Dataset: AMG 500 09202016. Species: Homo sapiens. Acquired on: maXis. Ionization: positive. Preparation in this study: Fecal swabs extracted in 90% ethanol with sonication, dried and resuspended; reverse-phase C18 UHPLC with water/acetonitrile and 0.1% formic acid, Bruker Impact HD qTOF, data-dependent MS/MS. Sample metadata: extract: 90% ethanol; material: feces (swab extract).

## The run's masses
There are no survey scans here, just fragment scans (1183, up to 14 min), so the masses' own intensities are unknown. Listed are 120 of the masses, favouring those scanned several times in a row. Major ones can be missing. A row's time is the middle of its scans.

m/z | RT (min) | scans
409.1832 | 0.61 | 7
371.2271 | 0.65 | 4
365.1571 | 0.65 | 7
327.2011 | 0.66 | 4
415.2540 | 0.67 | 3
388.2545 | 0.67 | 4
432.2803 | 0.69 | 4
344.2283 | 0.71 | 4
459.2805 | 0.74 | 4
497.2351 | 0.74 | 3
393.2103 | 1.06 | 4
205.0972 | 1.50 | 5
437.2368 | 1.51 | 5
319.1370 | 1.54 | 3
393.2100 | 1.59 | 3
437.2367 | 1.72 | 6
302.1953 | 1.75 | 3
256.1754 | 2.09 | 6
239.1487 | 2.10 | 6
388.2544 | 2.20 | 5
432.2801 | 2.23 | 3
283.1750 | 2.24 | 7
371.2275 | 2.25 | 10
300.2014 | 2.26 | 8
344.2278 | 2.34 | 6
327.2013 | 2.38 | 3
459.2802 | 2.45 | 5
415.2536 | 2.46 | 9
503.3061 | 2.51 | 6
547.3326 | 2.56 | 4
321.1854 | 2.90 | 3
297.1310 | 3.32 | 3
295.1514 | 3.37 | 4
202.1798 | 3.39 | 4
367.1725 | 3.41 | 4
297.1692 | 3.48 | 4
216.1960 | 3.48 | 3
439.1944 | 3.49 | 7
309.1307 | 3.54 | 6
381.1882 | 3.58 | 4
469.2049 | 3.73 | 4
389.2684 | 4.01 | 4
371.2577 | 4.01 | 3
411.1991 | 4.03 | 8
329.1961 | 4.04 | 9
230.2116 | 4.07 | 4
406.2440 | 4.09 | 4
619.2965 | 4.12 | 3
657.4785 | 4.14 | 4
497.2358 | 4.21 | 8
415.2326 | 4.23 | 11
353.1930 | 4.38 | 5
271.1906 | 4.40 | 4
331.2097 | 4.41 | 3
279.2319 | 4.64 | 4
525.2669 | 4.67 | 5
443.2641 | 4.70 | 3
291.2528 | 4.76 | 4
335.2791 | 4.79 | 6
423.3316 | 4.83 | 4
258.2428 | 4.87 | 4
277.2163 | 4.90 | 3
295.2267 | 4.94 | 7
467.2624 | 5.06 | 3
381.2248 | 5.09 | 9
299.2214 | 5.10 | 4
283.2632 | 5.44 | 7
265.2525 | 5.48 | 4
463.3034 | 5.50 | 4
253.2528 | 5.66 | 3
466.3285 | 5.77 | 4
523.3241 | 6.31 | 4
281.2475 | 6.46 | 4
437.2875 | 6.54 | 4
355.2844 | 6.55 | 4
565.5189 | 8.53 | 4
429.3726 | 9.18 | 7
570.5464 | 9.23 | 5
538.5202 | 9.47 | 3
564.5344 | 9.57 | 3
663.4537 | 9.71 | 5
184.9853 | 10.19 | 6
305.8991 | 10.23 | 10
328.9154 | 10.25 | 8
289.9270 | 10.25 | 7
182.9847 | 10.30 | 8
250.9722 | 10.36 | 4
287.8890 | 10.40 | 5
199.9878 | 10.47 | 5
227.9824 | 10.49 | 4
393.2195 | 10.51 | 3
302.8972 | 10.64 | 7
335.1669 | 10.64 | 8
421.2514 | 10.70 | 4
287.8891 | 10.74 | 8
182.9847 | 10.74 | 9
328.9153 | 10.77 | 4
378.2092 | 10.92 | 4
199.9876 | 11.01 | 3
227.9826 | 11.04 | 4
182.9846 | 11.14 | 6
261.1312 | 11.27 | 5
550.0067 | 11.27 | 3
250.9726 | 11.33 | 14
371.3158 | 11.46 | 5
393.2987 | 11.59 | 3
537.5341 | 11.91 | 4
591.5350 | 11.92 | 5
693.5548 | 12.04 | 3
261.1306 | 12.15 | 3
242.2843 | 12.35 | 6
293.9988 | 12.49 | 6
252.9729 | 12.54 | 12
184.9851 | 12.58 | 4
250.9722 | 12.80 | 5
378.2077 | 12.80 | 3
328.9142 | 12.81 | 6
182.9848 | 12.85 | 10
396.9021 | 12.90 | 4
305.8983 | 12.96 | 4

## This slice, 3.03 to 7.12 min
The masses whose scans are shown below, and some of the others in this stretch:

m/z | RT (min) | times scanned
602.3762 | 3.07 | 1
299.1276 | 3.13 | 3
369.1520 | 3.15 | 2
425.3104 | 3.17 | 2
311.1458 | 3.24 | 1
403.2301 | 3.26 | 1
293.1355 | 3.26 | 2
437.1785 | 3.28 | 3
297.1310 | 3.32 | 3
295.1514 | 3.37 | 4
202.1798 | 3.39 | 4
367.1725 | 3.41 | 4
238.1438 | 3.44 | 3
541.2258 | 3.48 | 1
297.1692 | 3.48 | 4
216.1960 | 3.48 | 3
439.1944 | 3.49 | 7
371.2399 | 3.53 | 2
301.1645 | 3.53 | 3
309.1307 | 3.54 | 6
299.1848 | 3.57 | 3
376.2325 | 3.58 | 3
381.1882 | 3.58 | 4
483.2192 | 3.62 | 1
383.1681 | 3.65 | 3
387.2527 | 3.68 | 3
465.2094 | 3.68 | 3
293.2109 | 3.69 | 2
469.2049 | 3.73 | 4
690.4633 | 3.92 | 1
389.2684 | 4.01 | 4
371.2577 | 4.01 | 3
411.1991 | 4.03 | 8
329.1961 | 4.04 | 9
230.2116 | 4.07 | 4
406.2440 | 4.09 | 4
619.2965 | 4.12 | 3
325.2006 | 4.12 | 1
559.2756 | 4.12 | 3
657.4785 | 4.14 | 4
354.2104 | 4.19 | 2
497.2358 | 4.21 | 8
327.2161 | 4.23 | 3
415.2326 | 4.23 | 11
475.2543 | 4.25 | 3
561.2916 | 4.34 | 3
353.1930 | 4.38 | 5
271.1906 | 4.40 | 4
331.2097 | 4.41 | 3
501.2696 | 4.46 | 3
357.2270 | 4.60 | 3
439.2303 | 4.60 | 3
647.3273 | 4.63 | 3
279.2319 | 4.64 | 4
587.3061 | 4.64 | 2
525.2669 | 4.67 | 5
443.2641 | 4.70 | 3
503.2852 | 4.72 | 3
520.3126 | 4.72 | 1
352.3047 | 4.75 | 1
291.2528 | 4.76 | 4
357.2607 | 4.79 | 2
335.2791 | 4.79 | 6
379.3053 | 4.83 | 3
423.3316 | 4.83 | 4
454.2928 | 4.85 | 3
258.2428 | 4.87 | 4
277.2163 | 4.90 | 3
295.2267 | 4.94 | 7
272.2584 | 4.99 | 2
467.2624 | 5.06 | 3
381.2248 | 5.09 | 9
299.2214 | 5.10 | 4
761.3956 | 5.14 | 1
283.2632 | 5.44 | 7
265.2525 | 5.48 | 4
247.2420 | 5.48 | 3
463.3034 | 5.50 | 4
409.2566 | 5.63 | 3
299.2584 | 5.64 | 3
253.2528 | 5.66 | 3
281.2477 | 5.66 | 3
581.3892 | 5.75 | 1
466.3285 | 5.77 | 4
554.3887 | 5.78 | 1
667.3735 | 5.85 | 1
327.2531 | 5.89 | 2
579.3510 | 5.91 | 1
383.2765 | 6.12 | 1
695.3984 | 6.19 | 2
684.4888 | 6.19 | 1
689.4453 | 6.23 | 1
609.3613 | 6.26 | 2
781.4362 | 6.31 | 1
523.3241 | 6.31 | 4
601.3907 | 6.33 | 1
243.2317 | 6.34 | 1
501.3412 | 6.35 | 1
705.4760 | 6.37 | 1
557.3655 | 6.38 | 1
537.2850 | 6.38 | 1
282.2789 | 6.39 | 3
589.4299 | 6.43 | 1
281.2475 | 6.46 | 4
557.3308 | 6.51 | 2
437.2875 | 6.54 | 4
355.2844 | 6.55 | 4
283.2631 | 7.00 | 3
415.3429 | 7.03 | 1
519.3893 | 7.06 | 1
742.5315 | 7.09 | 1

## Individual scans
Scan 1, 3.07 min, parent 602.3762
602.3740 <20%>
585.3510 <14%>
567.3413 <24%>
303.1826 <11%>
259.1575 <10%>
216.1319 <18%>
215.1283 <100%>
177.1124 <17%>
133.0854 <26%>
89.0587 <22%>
The ion is C27H56NO13+. This scan alone may not settle the call.

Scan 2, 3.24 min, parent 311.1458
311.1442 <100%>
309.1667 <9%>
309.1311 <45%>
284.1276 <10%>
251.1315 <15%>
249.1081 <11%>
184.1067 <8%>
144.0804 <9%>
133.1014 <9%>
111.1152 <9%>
Ion formula probably C14H24NaO6+. This ion alone may not settle the call.

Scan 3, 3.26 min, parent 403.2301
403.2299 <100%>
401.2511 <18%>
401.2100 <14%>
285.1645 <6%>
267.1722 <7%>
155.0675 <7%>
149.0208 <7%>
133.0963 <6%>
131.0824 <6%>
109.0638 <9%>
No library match. No confident formula. By mass alone: 133.0963 C5H13N2O2+, 109.0638 C7H9O+.

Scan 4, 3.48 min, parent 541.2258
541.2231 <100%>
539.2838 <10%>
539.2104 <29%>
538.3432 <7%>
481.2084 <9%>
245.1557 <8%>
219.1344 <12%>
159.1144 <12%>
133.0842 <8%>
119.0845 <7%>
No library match. No confident formula. By mass alone: 119.0845 C9H11+.

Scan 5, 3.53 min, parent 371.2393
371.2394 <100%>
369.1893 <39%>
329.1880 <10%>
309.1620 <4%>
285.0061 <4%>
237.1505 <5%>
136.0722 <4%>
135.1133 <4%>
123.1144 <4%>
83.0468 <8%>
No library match. No confident formula.

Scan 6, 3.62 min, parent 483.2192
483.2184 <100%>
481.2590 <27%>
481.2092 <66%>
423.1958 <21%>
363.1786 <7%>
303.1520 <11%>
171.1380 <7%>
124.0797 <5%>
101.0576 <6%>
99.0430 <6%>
Ion formula probably C22H36NaO10+. This ion alone may not settle the call.

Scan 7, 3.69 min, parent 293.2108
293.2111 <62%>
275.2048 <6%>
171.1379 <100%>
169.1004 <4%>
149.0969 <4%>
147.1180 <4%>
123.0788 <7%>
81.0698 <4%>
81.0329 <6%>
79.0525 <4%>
Likely formula C18H28O3 ([M+H]+, ion C18H29O3+).
Possible structures for C18H28O3 [M+H]+ (probability):
- 14% 12,13(S)-EOTrE, CCC=CCC1OC1=CC=CCCCCCCCC(=O)O
- 6% FA 18:4+1O, CCC=CCC1C(=O)C=CC1CCCCCCCC(=O)O
- 6% 10-OPDA, CCC=CCC1C=CC(=O)C1CCCCCCCC(=O)O
- 74% other
Peak assignments:
- m/z 81.0329 C5H5O+
- m/z 81.0698 C6H9+
- m/z 123.0788 C8H11O+
- m/z 171.1379 C10H19O2+
- m/z 293.2111 C18H29O3+ (precursor)

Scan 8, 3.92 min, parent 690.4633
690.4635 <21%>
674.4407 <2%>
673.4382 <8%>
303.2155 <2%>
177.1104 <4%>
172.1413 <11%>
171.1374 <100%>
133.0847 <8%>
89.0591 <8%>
Likely CCCCCCCC(=O)OCCOCCOCCOCCOCCOCCOCCOCCOCCOCCOCCOCCO (C32H64O14, [M+NH4]+). Class: Fatty Acyls.
Possible structures for C32H64O14 [M+NH4]+ (probability):
- 78% CCCCCCCC(=O)OCCOCCOCCOCCOCCOCCOCCOCCOCCOCCOCCOCCO
- 22% other
Peak assignments:
- m/z 89.0591 C4H9O2+ (*CCOCCO)
- m/z 133.0847 C6H13O3+ (*CCOCCOCCO)
- m/z 171.1374 C10H19O2+ (*CCOC(=O)CCCCCCC)
- m/z 177.1104 C8H17O4+ (*CCOCCOCCOCCO)
- m/z 690.4635 C32H68NO14+ (precursor)

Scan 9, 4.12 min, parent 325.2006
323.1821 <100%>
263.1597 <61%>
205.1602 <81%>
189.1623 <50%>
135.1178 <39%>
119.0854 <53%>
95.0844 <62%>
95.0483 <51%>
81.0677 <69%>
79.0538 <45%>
Likely formula C18H28O5 ([M+H]+, ion C18H29O5+).

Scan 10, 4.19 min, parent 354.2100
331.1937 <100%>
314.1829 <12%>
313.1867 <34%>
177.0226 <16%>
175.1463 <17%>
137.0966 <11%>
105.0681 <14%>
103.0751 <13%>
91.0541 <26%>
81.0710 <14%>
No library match. No confident formula. By mass alone: 103.0751 C5H11O2+, 91.0541 C7H7+.

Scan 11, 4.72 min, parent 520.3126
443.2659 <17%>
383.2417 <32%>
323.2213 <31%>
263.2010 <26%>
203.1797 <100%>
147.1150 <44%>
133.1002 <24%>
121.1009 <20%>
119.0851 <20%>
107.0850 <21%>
Likely formula C25H42O10 ([M+NH4]+, ion C25H46NO10+).

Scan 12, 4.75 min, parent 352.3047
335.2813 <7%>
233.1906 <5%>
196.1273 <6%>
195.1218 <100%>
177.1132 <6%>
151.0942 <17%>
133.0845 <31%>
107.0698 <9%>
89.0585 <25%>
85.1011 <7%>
Ion formula probably C18H42NO5+. This ion alone may not settle the call.
Peak assignments:
- m/z 85.1011 C6H13+
- m/z 107.0698 C4H11O3+
- m/z 195.1218 C8H19O5+

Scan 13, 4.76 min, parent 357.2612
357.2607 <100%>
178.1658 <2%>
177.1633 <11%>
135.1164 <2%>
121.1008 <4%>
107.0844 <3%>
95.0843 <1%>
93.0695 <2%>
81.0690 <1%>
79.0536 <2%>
[M+Na]+ of C18H38O5; a weak lead is 2-[2-[2-(2-decoxyethoxy)ethoxy]ethoxy]ethanol, CCCCCCCCCCOCCOCCOCCOCCO or something close to it. This ion alone may not settle the call.
Peak assignments:
- m/z 79.0536 C6H7+
- m/z 81.0690 C6H9+
- m/z 93.0695 C7H9+
- m/z 95.0843 C7H11+
- m/z 107.0844 C8H11+
- m/z 121.1008 C9H13+
- m/z 135.1164 C10H15+
- m/z 177.1633 C13H21+
- m/z 357.2607 C18H38NaO5+ (precursor)

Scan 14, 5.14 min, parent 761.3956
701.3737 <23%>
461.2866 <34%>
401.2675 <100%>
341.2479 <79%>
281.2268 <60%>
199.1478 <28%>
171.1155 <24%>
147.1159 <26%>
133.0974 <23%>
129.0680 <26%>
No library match. No confident formula. By mass alone: 171.1155 C13H15+, 147.1159 C11H15+.

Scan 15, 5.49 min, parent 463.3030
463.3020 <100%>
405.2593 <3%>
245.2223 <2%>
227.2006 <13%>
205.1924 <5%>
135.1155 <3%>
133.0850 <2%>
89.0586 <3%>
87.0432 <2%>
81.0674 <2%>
Ion formula probably C25H44NaO6+.
Peak assignments:
- m/z 87.0432 C4H7O2+
- m/z 135.1155 C10H15+
- m/z 405.2593 C22H38NaO5+ loss of C3H6O
- m/z 463.3020 C25H44NaO6+ (precursor)

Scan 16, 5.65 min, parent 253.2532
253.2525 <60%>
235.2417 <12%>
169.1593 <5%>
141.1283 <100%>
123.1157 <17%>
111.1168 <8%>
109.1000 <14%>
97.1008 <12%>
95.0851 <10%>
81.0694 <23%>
Likely formula C17H32O ([M+H]+, ion C17H33O+).

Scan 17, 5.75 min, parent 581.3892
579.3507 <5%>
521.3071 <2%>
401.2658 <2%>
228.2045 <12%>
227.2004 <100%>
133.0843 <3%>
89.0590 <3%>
Ion formula probably C29H57O11+.

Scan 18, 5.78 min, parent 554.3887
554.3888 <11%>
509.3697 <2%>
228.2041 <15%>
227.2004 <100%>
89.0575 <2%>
Likely formula C27H52O10 ([M+NH4]+, ion C27H56NO10+).

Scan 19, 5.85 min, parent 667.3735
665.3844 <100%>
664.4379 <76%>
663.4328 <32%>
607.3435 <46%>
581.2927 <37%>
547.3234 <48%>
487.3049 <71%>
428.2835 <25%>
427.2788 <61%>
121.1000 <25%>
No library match. No confident formula. By mass alone: 121.1000 C9H13+.

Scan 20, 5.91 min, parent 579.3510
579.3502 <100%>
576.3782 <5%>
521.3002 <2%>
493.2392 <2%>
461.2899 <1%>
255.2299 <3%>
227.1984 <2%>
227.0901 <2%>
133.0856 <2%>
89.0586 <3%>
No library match. No confident formula. By mass alone: 133.0856 C6H13O3+, 89.0586 C4H9O2+.

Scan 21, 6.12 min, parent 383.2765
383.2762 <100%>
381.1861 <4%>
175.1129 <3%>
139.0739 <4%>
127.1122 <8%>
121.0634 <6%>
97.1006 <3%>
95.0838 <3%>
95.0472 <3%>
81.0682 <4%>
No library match. No confident formula. By mass alone: 97.1006 C7H13+.

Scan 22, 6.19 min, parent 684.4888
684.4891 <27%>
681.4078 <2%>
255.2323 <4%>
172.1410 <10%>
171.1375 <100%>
Likely formula C34H66O12 ([M+NH4]+, ion C34H70NO12+).
Possible structures for C34H66O12 [M+NH4]+ (probability):
- 46% CCCCCCCC(=O)OCCOCCOCCOCCOCCOCCOCCOCCOCCOC(=O)CCCCCCC
- 9% CCCCC(CC)C(=O)OCCOCCOCCOCCOCCOCCOCCOCCOCCOC(=O)C(CC)CCCC
- 4% CCCCCCCC(=O)OCCOCCOCCOCCOCCOCCOCCOCCOCCOC(=O)C(CC)CCCC
- 41% other
Peak assignments:
- m/z 171.1375 C10H19O2+
- m/z 684.4891 C34H70NO12+ (precursor)

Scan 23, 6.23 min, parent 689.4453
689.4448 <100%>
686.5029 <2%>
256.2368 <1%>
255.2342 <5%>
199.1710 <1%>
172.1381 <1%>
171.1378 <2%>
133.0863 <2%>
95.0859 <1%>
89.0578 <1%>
Elutes with scan 22, and together they fit one molecule, C34H66O12, as [M+NH4]+ there and [M+Na]+ here. So this ion is probably C34H66NaO12+.

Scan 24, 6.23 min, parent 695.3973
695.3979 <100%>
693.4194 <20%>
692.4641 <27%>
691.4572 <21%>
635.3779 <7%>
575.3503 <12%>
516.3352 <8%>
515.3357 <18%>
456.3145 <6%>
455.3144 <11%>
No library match. No confident formula.

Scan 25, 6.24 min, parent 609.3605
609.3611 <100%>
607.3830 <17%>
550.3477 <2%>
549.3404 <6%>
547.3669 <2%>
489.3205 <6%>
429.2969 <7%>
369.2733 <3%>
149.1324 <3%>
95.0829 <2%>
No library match. No confident formula. Precursor loses C6H12O6 to 429.2969.

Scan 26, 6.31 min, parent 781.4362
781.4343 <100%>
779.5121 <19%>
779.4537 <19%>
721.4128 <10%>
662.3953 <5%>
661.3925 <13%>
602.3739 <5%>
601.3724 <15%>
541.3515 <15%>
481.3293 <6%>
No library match. No confident formula. Precursor loses C2H4O2 to 721.4128.

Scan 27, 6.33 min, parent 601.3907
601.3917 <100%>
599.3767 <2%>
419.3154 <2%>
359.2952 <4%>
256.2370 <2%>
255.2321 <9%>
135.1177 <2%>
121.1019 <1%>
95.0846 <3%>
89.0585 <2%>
The ion is C30H58NaO10+. This scan alone may not settle the call.

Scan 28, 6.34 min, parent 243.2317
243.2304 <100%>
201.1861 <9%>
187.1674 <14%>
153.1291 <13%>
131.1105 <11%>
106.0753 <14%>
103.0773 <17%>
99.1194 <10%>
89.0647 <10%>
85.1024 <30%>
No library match. No confident formula. Precursor loses C4H8 to 187.1674.

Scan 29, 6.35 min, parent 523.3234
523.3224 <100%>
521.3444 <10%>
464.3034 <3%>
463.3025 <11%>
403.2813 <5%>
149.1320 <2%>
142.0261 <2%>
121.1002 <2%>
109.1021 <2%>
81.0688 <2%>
Ion formula probably C27H48NaO8+. This scan alone may not settle the call.
Possible structures for C27H48O8 [M+Na]+ (probability):
- 28% 2,3-diacetyloxypropyl 12-acetyloxyoctadecanoate, CCCCCCC(CCCCCCCCCCC(=O)OCC(COC(C)=O)OC(C)=O)OC(C)=O
- 3% CCCCCCCC(CCCCCCCCCC(=O)OCC(COC(C)=O)OC(C)=O)OC(C)=O
- 69% other
Peak assignments:
- m/z 81.0688 C6H9+
- m/z 121.1002 C9H13+
- m/z 142.0261 C6H6O4+•
- m/z 149.1320 C11H17+
- m/z 403.2813 C25H39O4+
- m/z 463.3025 C27H43O6+
- m/z 523.3224 C27H48NaO8+ (precursor)

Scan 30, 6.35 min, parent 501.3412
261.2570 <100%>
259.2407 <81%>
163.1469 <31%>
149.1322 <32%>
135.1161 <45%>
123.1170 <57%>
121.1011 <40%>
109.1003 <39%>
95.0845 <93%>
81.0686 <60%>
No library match. Candidate ion formulas, none certain: C27H49O8+, score 0.54. Top candidate: [M+H]+ of C27H48O8. If C27H49O8+: fragment formulas: 261.2570 C19H33+, 259.2407 C19H31+, 163.1469 C12H19+, 149.1322 C11H17+, 135.1161 C10H15+, 123.1170 C9H15+, 121.1011 C9H13+, 109.1003 C8H13+, 95.0845 C7H11+, 81.0686 C6H9+.

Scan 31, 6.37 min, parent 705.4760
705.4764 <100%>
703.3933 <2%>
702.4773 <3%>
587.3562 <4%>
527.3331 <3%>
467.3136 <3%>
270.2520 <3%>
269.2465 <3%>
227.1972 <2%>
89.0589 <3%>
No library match. No confident formula. By mass alone: 89.0589 C4H9O2+.

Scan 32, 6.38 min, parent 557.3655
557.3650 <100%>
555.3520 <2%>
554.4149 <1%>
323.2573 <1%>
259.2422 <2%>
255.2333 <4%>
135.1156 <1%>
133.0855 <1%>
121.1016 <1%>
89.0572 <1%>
The ion is C28H54NaO9+. This scan alone may not settle the call.

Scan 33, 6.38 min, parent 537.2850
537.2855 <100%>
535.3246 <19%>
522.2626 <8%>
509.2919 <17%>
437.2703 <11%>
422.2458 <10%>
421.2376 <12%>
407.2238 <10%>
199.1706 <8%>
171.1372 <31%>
Ion formula probably C33H37N4O3+. This scan alone may not settle the call.
Peak assignments:
- m/z 171.1372 C10H19O2+
- m/z 422.2458 C30H32NO+
- m/z 437.2703 C31H35NO+•
- m/z 537.2855 C33H37N4O3+ (precursor)

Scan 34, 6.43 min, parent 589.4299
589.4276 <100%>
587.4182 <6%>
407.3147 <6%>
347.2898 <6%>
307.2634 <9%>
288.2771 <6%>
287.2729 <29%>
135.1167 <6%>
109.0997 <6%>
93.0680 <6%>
Ion formula probably C30H62NaO9+. This ion alone may not settle the call.

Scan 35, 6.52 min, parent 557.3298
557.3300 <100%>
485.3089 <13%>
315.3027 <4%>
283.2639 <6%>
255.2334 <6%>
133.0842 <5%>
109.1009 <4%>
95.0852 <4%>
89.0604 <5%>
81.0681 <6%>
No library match. No confident formula. By mass alone: 109.1009 C8H13+, 95.0852 C7H11+.

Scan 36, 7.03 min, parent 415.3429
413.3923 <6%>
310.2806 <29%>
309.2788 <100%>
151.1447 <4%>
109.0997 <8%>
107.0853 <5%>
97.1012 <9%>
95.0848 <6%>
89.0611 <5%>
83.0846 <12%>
Ion formula probably C24H47O5+.

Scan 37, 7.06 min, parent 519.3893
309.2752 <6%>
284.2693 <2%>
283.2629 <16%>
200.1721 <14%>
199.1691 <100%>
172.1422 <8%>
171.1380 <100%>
Likely formula C28H54O8 ([M+H]+, ion C28H55O8+). This ion alone may not settle the call.
Peak assignments:
- m/z 171.1380 C10H19O2+
- m/z 199.1691 C12H23O2+

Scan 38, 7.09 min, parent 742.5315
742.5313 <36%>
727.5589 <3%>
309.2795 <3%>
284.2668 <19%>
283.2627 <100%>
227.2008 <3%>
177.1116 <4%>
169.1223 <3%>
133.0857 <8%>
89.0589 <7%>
Ion formula probably C37H76NO13+.

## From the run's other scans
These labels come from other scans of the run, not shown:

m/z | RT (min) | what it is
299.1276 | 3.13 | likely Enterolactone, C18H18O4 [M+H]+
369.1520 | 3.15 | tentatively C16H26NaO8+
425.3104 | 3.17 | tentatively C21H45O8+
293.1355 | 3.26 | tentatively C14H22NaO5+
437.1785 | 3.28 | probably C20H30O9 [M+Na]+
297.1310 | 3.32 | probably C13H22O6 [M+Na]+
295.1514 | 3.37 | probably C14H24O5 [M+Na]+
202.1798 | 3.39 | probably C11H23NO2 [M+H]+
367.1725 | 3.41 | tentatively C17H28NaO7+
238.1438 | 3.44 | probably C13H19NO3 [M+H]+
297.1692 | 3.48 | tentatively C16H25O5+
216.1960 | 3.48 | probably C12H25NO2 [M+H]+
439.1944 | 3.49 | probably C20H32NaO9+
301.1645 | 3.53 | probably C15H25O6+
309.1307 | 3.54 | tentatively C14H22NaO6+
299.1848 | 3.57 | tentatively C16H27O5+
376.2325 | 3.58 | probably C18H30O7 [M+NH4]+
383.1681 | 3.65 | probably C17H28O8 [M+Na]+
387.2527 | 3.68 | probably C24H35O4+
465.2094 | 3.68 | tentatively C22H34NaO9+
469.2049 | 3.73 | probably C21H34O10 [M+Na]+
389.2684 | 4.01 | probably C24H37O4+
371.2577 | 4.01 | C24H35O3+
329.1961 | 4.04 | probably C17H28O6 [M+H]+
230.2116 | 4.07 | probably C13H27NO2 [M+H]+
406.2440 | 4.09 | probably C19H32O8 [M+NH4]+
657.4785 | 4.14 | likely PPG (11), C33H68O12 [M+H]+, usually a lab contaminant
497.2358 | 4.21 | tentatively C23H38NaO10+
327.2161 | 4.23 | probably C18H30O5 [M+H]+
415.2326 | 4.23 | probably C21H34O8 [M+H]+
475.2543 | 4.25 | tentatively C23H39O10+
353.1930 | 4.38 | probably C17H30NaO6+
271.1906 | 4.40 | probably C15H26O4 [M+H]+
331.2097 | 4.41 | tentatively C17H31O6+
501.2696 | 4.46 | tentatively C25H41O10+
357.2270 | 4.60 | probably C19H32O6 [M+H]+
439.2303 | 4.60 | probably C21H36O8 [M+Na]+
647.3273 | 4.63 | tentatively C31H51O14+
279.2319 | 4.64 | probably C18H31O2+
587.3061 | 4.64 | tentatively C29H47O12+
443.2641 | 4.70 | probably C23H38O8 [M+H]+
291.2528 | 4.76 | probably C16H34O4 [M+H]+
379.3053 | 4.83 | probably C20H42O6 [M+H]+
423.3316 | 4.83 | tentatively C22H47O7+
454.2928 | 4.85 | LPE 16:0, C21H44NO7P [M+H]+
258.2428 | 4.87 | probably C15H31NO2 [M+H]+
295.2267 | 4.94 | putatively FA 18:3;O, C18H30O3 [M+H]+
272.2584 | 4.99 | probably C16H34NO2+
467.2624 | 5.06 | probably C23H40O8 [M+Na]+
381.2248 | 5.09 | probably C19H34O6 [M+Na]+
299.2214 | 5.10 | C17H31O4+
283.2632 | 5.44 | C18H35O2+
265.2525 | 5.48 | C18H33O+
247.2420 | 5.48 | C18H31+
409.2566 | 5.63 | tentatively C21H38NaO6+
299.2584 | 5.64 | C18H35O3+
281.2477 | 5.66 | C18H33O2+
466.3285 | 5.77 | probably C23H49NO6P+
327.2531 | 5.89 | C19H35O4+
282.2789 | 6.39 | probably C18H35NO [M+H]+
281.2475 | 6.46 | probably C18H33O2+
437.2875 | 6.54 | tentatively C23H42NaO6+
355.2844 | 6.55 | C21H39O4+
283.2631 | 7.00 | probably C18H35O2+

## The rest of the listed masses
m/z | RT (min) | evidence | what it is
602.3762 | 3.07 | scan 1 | probably C27H56NO13+
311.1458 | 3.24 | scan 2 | tentatively C14H24NaO6+
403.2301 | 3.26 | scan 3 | unassigned
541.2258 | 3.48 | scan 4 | unassigned
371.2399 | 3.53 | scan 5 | unassigned
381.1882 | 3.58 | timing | probably [M+Na]+ of the molecule that gives 376.2325 (C18H30O7)
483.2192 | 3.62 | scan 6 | tentatively C22H36NaO10+
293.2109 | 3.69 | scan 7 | probably C18H28O3 [M+H]+
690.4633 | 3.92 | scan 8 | likely CCCCCCCC(=O)OCCOCCOCCOCCOCCOCCOCCOCCOCCOCCOCCOCCO, C32H64O14 [M+NH4]+, usually a lab contaminant
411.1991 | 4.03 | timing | probably [M+Na]+ of the molecule that gives 406.2440 (C19H32O8)
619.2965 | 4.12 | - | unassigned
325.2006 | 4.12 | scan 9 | probably C18H28O5 [M+H]+
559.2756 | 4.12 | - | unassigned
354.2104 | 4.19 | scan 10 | unassigned
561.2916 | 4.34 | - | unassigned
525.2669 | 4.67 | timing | probably [M+Na]+ of the molecule that gives 520.3126 (C25H42O10)
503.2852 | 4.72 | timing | probably [M+H]+ of the molecule that gives 520.3126 (C25H42O10)
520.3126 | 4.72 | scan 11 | probably C25H42O10 [M+NH4]+
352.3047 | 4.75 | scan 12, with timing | probably [M+NH4]+ of the molecule that gives 357.2607 (C18H38O5), usually a lab contaminant
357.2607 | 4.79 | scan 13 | tentatively 2-[2-[2-(2-decoxyethoxy)ethoxy]ethoxy]ethanol or an isomer, C18H38O5 [M+Na]+, usually a lab contaminant
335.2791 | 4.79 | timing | probably [M+H]+ of the molecule that gives 357.2607 (C18H38O5), usually a lab contaminant
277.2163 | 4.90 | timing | probably [M+H-H2O]+ of the molecule that gives 295.2267 (putatively FA 18:3;O)
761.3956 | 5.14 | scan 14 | unassigned
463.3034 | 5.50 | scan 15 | tentatively C25H44NaO6+
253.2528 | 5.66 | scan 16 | probably C17H32O [M+H]+
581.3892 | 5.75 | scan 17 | tentatively C29H57O11+
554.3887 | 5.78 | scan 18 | probably C27H52O10 [M+NH4]+
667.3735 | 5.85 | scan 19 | unassigned
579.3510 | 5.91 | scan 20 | unassigned
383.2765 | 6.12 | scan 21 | unassigned
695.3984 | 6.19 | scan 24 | unassigned
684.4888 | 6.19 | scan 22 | probably C34H66O12 [M+NH4]+
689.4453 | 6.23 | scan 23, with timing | probably [M+Na]+ of the molecule that gives 684.4888 (C34H66O12)
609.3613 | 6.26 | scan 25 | unassigned
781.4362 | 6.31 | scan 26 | unassigned
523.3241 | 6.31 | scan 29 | tentatively C27H48NaO8+
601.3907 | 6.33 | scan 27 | probably C30H58NaO10+
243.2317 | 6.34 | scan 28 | unassigned
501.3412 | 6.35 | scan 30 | unassigned
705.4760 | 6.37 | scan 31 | unassigned
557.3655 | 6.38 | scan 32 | probably C28H54NaO9+
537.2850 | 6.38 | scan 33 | tentatively C33H37N4O3+
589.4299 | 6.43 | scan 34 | tentatively C30H62NaO9+
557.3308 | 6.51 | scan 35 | unassigned
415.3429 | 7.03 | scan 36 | tentatively C24H47O5+
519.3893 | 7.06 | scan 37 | probably C28H54O8 [M+H]+
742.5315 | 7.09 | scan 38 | tentatively C37H76NO13+

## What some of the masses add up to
- At 3.58 min, 2 masses probably come from one molecule, C18H30O7: 376.2325 [M+NH4]+ and 381.1882 [M+Na]+.
- At 4.09 min, 2 masses probably come from one molecule, C19H32O8: 406.2440 [M+NH4]+ and 411.1991 [M+Na]+.
- At 4.72 min, 3 masses probably come from one molecule, C25H42O10: 520.3126 [M+NH4]+, 503.2852 [M+H]+ and 525.2669 [M+Na]+.
- At 4.79 min, 3 masses probably come from one molecule, tentatively 2-[2-[2-(2-decoxyethoxy)ethoxy]ethoxy]ethanol or an isomer (C18H38O5), usually a lab contaminant: 357.2607 [M+Na]+, 335.2791 [M+H]+ and 352.3047 [M+NH4]+.
- At 4.94 min, 2 masses probably come from one molecule, putatively FA 18:3;O (C18H30O3): 295.2267 [M+H]+ and 277.2163 [M+H-H2O]+.
- At 6.19 min, 2 masses probably come from one molecule, C34H66O12: 684.4888 [M+NH4]+ and 689.4453 [M+Na]+.